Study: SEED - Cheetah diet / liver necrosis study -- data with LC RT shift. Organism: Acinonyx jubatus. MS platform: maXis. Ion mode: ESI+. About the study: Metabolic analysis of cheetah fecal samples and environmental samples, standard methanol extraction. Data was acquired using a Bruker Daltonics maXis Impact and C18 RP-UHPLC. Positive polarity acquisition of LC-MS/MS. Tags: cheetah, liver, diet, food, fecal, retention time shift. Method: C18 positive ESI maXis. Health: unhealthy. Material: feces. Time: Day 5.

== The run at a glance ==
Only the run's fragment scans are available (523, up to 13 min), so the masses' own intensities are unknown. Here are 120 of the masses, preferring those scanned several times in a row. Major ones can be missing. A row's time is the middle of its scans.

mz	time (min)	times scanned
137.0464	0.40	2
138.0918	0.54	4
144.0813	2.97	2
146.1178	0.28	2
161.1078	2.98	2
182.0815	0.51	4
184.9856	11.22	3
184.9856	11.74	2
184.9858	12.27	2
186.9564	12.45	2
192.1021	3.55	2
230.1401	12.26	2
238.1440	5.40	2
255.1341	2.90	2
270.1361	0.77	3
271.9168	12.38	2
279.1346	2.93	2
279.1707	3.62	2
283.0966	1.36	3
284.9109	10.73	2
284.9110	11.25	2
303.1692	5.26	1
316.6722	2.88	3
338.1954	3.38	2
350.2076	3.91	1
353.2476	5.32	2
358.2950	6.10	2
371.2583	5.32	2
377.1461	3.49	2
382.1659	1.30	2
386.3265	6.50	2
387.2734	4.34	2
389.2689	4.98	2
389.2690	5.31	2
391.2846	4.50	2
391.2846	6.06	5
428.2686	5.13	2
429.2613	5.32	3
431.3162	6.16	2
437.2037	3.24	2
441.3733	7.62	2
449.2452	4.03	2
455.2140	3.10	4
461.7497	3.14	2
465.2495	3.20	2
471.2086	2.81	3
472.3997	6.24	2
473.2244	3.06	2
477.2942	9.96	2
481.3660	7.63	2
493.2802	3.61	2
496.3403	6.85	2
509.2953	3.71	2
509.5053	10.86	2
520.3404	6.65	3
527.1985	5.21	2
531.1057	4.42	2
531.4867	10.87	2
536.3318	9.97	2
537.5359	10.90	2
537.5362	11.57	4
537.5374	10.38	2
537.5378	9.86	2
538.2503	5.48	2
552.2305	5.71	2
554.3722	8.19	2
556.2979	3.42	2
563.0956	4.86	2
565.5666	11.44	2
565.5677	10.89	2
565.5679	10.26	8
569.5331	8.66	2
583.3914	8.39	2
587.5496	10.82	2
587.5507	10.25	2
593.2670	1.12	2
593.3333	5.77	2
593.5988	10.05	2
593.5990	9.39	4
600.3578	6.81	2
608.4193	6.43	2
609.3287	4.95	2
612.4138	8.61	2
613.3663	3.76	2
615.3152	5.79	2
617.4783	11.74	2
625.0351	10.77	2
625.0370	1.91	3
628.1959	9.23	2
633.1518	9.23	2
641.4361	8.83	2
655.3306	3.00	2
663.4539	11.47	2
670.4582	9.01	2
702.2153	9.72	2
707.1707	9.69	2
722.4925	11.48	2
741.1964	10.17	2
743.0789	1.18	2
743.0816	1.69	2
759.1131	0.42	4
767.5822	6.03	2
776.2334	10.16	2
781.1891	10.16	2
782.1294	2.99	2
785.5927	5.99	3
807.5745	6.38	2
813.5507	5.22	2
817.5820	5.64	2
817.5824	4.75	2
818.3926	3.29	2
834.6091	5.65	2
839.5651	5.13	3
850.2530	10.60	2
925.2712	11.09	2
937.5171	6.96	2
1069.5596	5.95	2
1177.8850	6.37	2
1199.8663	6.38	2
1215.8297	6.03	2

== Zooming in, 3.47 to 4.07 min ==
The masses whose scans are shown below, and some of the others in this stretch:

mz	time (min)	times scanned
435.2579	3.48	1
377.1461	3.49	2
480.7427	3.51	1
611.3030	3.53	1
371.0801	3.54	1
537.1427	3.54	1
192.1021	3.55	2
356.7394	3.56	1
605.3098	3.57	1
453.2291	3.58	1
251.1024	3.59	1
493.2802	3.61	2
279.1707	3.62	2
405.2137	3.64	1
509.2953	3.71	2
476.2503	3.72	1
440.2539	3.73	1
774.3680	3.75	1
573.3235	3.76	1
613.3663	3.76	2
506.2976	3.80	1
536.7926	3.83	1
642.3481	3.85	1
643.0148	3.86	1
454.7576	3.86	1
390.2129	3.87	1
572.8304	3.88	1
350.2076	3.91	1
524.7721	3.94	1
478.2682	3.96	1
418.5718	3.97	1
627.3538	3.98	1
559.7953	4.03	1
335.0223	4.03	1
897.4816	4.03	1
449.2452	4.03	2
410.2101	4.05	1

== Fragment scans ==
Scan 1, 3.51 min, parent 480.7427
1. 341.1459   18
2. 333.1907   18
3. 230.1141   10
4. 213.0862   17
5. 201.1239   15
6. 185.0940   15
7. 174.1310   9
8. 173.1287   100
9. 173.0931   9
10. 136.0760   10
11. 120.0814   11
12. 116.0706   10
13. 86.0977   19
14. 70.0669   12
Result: Low-mass fragments fit 173.1287 C8H17N2O2+, 173.0931 C7H13N2O3+, 136.0760 C8H10NO+, 120.0814 C8H10N+, 116.0706 C5H10NO2+.

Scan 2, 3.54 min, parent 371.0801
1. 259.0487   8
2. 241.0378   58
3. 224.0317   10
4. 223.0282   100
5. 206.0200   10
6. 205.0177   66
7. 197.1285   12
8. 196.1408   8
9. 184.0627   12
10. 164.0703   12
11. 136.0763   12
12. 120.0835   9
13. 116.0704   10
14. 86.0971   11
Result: Ion formula probably C19H16ClN2O4+. This scan alone may not settle the call. (p = 0.70).
Assigned peaks:
- m/z 241.0378 C10H10ClN2O3+ loss of C9H6O
- m/z 223.0282 C10H8ClN2O2+ loss of C9H8O2
- m/z 205.0177 C10H6ClN2O+ loss of C9H10O3
- m/z 184.0627 C11H8N2O+•
- m/z 164.0703 C9H10NO2+
- m/z 136.0763 C8H10NO+
- m/z 116.0704 C5H10NO2+

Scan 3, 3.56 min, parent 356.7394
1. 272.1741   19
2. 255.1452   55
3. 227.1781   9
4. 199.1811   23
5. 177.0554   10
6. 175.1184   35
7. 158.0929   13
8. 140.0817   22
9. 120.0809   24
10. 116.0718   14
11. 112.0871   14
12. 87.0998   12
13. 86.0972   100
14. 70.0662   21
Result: Low-mass fragments fit 140.0817 C6H10N3O+, 120.0809 C8H10N+, 112.0871 C5H10N3+, 86.0972 C5H12N+. Often a marker: 120.0809 (phenylalanine immonium), 86.0972 (leucine or isoleucine immonium); isomers are possible.

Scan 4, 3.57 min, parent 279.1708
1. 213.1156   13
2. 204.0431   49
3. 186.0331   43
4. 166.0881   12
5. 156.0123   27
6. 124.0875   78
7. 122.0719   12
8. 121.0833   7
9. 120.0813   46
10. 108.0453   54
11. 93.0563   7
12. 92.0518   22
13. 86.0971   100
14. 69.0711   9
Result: Tentatively H-Ile-Phe, CCC(C)C(N)C(=O)NC(Cc1ccccc1)C(=O)O or a related isomer (C15H22N2O3, [M+H]+).

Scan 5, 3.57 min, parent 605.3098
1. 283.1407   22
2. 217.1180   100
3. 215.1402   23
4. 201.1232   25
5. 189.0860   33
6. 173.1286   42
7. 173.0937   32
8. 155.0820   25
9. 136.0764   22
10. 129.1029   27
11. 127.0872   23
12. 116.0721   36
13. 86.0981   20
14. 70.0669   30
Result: Low-mass fragments fit 173.1286 C8H17N2O2+, 155.0820 C7H11N2O2+, 136.0764 C8H10NO+, 129.1029 C6H13N2O+, 127.0872 C6H11N2O+. Often a marker: 136.0764 (tyrosine immonium); isomers are possible.

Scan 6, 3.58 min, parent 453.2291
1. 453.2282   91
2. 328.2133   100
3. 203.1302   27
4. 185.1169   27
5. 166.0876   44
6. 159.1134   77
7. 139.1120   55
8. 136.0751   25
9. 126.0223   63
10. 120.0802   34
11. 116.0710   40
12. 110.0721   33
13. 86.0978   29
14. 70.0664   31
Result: Low-mass fragments fit 159.1134 C7H15N2O2+, 139.1120 C9H15O+, 116.0710 C5H10NO2+.

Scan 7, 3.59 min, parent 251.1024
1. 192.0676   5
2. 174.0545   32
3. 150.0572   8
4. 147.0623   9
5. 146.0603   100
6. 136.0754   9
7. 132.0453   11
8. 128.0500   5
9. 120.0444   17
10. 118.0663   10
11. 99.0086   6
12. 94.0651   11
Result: [M+H]+ of C12H14N2O4, probably 2-acetamido-4-(2-aminophenyl)-4-oxobutanoic acid, CC(=O)NC(CC(=O)c1ccccc1N)C(=O)O. (p = 0.85). Class: Organooxygen compounds.
Possible structures for C12H14N2O4 [M+H]+ (probability):
- 0.85 2-acetamido-4-(2-aminophenyl)-4-oxobutanoic acid, CC(=O)NC(CC(=O)c1ccccc1N)C(=O)O
- 0.15 other
Assigned peaks:
- m/z 174.0545 C10H8NO2+ loss of C2H7NO2
- m/z 146.0603 C9H8NO+ loss of C3H7NO3
- m/z 136.0754 C8H10NO+ from *CC(=O)c1ccccc1N
- m/z 132.0453 C8H6NO+ loss of C4H9NO3
- m/z 128.0500 C9H6N+ loss of C3H9NO4
- m/z 120.0444 C7H6NO+ from *C(=O)c1ccccc1N
- m/z 118.0663 C8H8N+ loss of C4H7NO4
- m/z 99.0086 C4H3O3+ loss of C8H12N2O
- m/z 94.0651 C6H8N+ from *c1ccccc1N

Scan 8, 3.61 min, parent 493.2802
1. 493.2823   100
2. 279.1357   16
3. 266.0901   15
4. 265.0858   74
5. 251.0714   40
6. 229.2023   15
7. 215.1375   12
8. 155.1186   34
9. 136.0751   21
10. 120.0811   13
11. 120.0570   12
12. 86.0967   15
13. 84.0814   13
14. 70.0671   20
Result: Likely formula C28H36N4O4 ([M+H]+, ion C28H37N4O4+). This scan alone may not settle the call. (p = 0.87).
Possible structures for C28H36N4O4 [M+H]+ (probability):
- 0.22 O=C1C2c3cc(ccc3OC2c2ccc(O)cc2)C2CC(O)=NCCCN1CCCCNCCCN2
- 0.12 O=C1CC2NCCCNCCCCN(CCCN1)C(=O)C=Cc1ccc(O)c(c1)Oc1ccc2cc1
- 0.12 O=C1CC2NCCCNCCCCN(CCCN1)C(=O)C1c3c(cccc32)OC1c1ccc(O)cc1
- 0.54 other
Assigned peaks:
- m/z 493.2823 C28H37N4O4+ (precursor)
- m/z 279.1357 C14H19N2O4+
- m/z 251.0714 C16H11O3+
- m/z 229.2023 C11H25N4O+
- m/z 155.1186 C8H15N2O+
- m/z 136.0751 C6H8N4+•
- m/z 120.0811 C8H10N+
- m/z 120.0570 C8H8O+•
- m/z 86.0967 C5H12N+
- m/z 84.0814 C5H10N+

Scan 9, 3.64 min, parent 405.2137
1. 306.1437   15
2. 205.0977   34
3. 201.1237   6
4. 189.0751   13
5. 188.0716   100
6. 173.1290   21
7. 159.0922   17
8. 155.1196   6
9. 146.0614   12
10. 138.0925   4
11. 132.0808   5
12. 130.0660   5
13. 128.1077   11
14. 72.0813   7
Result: [M+H]+ of C20H28N4O5; probably CC(C)C(N)C(=O)NC(C(=O)NC(Cc1c[nH]c2ccccc12)C(=O)O)C(C)O or a near isomer. (p = 0.73). Class: Polypeptides.
Assigned peaks:
- m/z 205.0977 C11H13N2O2+
- m/z 201.1237 C9H17N2O3+
- m/z 188.0716 C11H10NO2+
- m/z 173.1290 C8H17N2O2+
- m/z 159.0922 C10H11N2+
- m/z 146.0614 C9H8NO+
- m/z 138.0925 C8H12NO+
- m/z 132.0808 C9H10N+
- m/z 130.0660 C9H8N+
- m/z 128.1077 C7H14NO+
- m/z 72.0813 C4H10N+

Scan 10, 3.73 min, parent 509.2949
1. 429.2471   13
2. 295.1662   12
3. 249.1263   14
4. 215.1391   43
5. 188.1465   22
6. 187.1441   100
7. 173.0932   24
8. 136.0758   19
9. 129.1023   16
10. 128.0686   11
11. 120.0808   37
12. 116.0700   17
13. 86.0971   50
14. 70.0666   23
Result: Likely formula C25H40N4O7 ([M+H]+, ion C25H41N4O7+). (p = 0.84).
Assigned peaks:
- m/z 429.2471 C20H35N3O7+•
- m/z 295.1662 C15H23N2O4+
- m/z 249.1263 C16H15N3+•
- m/z 215.1391 C10H19N2O3+
- m/z 187.1441 C9H19N2O2+
- m/z 173.0932 C7H13N2O3+
- m/z 136.0758 C8H10NO+
- m/z 129.1023 C6H13N2O+
- m/z 120.0808 C8H10N+
- m/z 86.0971 C5H12N+

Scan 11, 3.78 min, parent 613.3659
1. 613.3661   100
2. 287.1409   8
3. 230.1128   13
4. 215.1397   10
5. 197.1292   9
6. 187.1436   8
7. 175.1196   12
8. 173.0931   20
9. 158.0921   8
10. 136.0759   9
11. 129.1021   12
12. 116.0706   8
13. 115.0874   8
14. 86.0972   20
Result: Likely formula C27H48N8O8 ([M+H]+, ion C27H49N8O8+). (p = 0.86). Class: Polypeptides. This scan alone may not settle the call.
Assigned peaks:
- m/z 613.3661 C27H49N8O8+ (precursor)
- m/z 230.1128 C7H14N6O3+•
- m/z 215.1397 C10H19N2O3+
- m/z 197.1292 C10H17N2O2+
- m/z 175.1196 C6H15N4O2+
- m/z 173.0931 C7H13N2O3+
- m/z 158.0921 C6H12N3O2+
- m/z 136.0759 C8H10NO+
- m/z 129.1021 C6H13N2O+
- m/z 116.0706 C5H10NO2+
- m/z 115.0874 C5H11N2O+
- m/z 86.0972 C5H12N+

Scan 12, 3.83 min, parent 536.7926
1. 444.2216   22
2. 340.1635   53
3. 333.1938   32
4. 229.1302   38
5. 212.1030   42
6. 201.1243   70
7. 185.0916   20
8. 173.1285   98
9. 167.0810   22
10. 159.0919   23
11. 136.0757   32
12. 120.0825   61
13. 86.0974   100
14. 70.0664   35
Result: Low-mass fragments fit 159.0919 C10H11N2+, 136.0757 C8H10NO+. Often a marker: 159.0919 (tryptophan immonium), 136.0757 (tyrosine immonium); isomers are possible.

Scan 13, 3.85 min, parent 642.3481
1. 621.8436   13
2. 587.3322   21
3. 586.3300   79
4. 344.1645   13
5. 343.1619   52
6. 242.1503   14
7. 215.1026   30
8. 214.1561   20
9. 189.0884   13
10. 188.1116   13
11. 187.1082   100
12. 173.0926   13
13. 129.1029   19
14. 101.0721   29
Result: Likely formula C28H47N7O10 ([M+H]+, ion C28H48N7O10+). This scan alone may not settle the call. (p = 0.71).
Assigned peaks:
- m/z 242.1503 C11H20N3O3+
- m/z 215.1026 C9H15N2O4+
- m/z 214.1561 C10H20N3O2+
- m/z 187.1082 C8H15N2O3+
- m/z 173.0926 C7H13N2O3+
- m/z 129.1029 C6H13N2O+
- m/z 101.0721 C4H9N2O+

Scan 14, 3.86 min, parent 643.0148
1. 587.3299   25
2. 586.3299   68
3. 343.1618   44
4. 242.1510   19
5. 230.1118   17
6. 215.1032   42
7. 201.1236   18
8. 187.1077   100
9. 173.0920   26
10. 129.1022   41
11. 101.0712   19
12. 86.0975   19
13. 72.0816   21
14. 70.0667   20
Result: Low-mass fragments fit 173.0920 C7H13N2O3+, 129.1022 C6H13N2O+, 101.0712 C4H9N2O+.

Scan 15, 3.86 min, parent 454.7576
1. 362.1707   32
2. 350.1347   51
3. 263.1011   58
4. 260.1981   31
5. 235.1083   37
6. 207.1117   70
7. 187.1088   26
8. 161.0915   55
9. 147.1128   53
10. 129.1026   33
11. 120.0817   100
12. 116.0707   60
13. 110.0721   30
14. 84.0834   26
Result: Low-mass fragments fit 147.1128 C6H15N2O2+, 129.1026 C6H13N2O+, 116.0707 C5H10NO2+, 110.0721 C5H8N3+. Often a marker: 110.0721 (histidine immonium); isomers are possible.

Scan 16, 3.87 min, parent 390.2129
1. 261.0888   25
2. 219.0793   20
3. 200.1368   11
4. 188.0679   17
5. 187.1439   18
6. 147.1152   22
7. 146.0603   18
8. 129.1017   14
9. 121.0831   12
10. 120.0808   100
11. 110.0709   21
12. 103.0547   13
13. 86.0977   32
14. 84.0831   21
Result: Low-mass fragments fit 120.0808 C8H10N+, 103.0547 C8H7+. Often a marker: 120.0808 (phenylalanine immonium); isomers are possible.

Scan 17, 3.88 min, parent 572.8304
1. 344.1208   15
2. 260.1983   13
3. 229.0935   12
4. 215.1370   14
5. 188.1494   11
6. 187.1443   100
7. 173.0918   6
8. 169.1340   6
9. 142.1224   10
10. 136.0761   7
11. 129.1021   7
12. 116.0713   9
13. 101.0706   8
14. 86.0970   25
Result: Low-mass fragments fit 169.1340 C9H17N2O+, 136.0761 C8H10NO+, 116.0713 C5H10NO2+, 86.0970 C5H12N+.

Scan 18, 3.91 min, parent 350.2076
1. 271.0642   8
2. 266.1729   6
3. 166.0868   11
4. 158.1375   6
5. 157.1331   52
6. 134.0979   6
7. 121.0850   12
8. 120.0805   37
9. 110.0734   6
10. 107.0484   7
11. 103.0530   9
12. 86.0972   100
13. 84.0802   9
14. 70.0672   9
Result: Tentatively Ala-Leu-Phe, CC(C)CC(NC(=O)C(C)N)C(=O)NC(Cc1ccccc1)C(=O)O or a related isomer (C18H27N3O4, [M+H]+). (p = 0.52). Class: Polypeptides. This scan alone may not settle the call.
Possible structures for C18H27N3O4 [M+H]+ (probability):
- 0.36 Ala-Leu-Phe, CC(C)CC(NC(=O)C(C)N)C(=O)NC(Cc1ccccc1)C(=O)O
- 0.04 Ala-Ile-Phe, CCC(C)C(NC(=O)C(C)N)C(=O)NC(Cc1ccccc1)C(=O)O
- 0.03 Ala-Phe-Leu, CC(C)CC(NC(=O)C(Cc1ccccc1)NC(=O)C(C)N)C(=O)O
- 0.57 other
Assigned peaks:
- m/z 166.0868 C9H12NO2+ loss of C9H16N2O2
- m/z 157.1331 C8H17N2O+ loss of C10H11NO3
- m/z 120.0805 C8H10N+
- m/z 86.0972 C5H12N+
- m/z 84.0802 C5H10N+

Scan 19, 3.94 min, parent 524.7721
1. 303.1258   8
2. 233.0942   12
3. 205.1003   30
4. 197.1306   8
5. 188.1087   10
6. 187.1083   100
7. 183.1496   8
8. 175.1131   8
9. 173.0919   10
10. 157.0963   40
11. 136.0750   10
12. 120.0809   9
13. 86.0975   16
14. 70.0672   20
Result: Low-mass fragments fit 120.0809 C8H10N+.

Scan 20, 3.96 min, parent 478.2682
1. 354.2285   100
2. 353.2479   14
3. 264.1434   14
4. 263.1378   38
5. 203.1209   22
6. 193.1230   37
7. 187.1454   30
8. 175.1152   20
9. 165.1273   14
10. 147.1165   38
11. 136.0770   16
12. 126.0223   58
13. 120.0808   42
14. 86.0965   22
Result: Low-mass fragments fit 120.0808 C8H10N+, 86.0965 C5H12N+. Often a marker: 120.0808 (phenylalanine immonium), 86.0965 (leucine or isoleucine immonium); isomers are possible.

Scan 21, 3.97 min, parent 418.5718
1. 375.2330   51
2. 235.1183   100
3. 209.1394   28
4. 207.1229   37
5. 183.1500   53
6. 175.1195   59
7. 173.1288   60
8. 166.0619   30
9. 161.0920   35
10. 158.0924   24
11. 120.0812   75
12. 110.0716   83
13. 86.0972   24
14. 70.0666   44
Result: Low-mass fragments fit 173.1288 C8H17N2O2+, 161.0920 C6H13N2O3+, 158.0924 C6H12N3O2+, 120.0812 C8H10N+, 110.0716 C5H8N3+, 86.0972 C5H12N+. Often a marker: 120.0812 (phenylalanine immonium), 110.0716 (histidine immonium), 86.0972 (leucine or isoleucine immonium); isomers are possible.

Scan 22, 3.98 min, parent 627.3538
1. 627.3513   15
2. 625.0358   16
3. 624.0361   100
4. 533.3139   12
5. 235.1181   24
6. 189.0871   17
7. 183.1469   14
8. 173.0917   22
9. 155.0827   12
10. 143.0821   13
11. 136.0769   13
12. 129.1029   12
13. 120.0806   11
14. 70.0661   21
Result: Low-mass fragments fit 143.0821 C6H11N2O2+, 129.1029 C6H13N2O+, 120.0806 C8H10N+.

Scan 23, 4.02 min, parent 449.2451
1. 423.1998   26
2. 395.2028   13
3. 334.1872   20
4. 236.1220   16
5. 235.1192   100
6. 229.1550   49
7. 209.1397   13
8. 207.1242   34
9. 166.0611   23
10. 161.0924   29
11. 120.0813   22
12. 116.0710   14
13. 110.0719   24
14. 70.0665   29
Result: Probably not a sample metabolite as such: magnesium adduct ion, MgC17H37N4O8+. (p = 0.81)

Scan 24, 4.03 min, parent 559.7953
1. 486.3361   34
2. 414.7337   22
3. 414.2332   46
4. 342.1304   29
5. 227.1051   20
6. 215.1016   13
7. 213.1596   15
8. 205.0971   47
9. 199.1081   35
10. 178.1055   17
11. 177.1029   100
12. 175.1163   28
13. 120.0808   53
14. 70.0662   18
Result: Low-mass fragments fit 120.0808 C8H10N+. Often a marker: 120.0808 (phenylalanine immonium); isomers are possible.

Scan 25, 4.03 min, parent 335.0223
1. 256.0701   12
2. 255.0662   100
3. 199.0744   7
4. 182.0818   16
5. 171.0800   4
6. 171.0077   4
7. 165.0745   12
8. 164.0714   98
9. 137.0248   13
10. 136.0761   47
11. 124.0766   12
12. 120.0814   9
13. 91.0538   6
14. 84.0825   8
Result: Likely formula C15H10O7S ([M+H]+, ion C15H11O7S+). Some main peaks are unassigned, so the spectrum may be mixed.

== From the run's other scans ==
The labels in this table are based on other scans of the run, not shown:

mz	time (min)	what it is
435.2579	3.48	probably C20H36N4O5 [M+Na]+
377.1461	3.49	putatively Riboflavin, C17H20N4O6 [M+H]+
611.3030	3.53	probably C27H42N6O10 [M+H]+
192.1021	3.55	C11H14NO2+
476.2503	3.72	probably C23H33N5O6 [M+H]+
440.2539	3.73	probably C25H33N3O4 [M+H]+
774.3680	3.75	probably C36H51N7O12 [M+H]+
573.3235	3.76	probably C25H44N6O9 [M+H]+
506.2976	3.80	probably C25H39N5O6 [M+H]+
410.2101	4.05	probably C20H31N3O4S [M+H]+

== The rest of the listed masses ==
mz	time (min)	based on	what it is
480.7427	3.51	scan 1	not assigned
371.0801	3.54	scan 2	tentatively C19H16ClN2O4+
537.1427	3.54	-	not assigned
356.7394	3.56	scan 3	not assigned
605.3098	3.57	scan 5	not assigned
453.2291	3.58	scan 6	not assigned
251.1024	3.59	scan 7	likely 2-acetamido-4-(2-aminophenyl)-4-oxobutanoic acid, C12H14N2O4 [M+H]+
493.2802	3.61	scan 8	probably C28H36N4O4 [M+H]+
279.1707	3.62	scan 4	tentatively H-Ile-Phe or an isomer, C15H22N2O3 [M+H]+
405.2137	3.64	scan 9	likely CC(C)C(N)C(=O)NC(C(=O)NC(Cc1c[nH]c2ccccc12)C(=O)O)C(C)O or an isomer, C20H28N4O5 [M+H]+
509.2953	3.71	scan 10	probably C25H40N4O7 [M+H]+
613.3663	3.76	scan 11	probably C27H48N8O8 [M+H]+
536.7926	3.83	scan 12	not assigned
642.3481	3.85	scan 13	probably C28H47N7O10 [M+H]+
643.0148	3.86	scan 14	not assigned
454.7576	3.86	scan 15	not assigned
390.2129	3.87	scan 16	not assigned
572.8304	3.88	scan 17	not assigned
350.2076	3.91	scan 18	tentatively Ala-Leu-Phe or an isomer, C18H27N3O4 [M+H]+
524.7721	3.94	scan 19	not assigned
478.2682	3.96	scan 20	not assigned
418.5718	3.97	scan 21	not assigned
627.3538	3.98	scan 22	not assigned
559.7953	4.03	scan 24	not assigned
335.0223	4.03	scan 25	probably C15H10O7S [M+H]+ (the spectrum may be mixed)
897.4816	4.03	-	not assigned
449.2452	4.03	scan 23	probably a magnesium adduct ion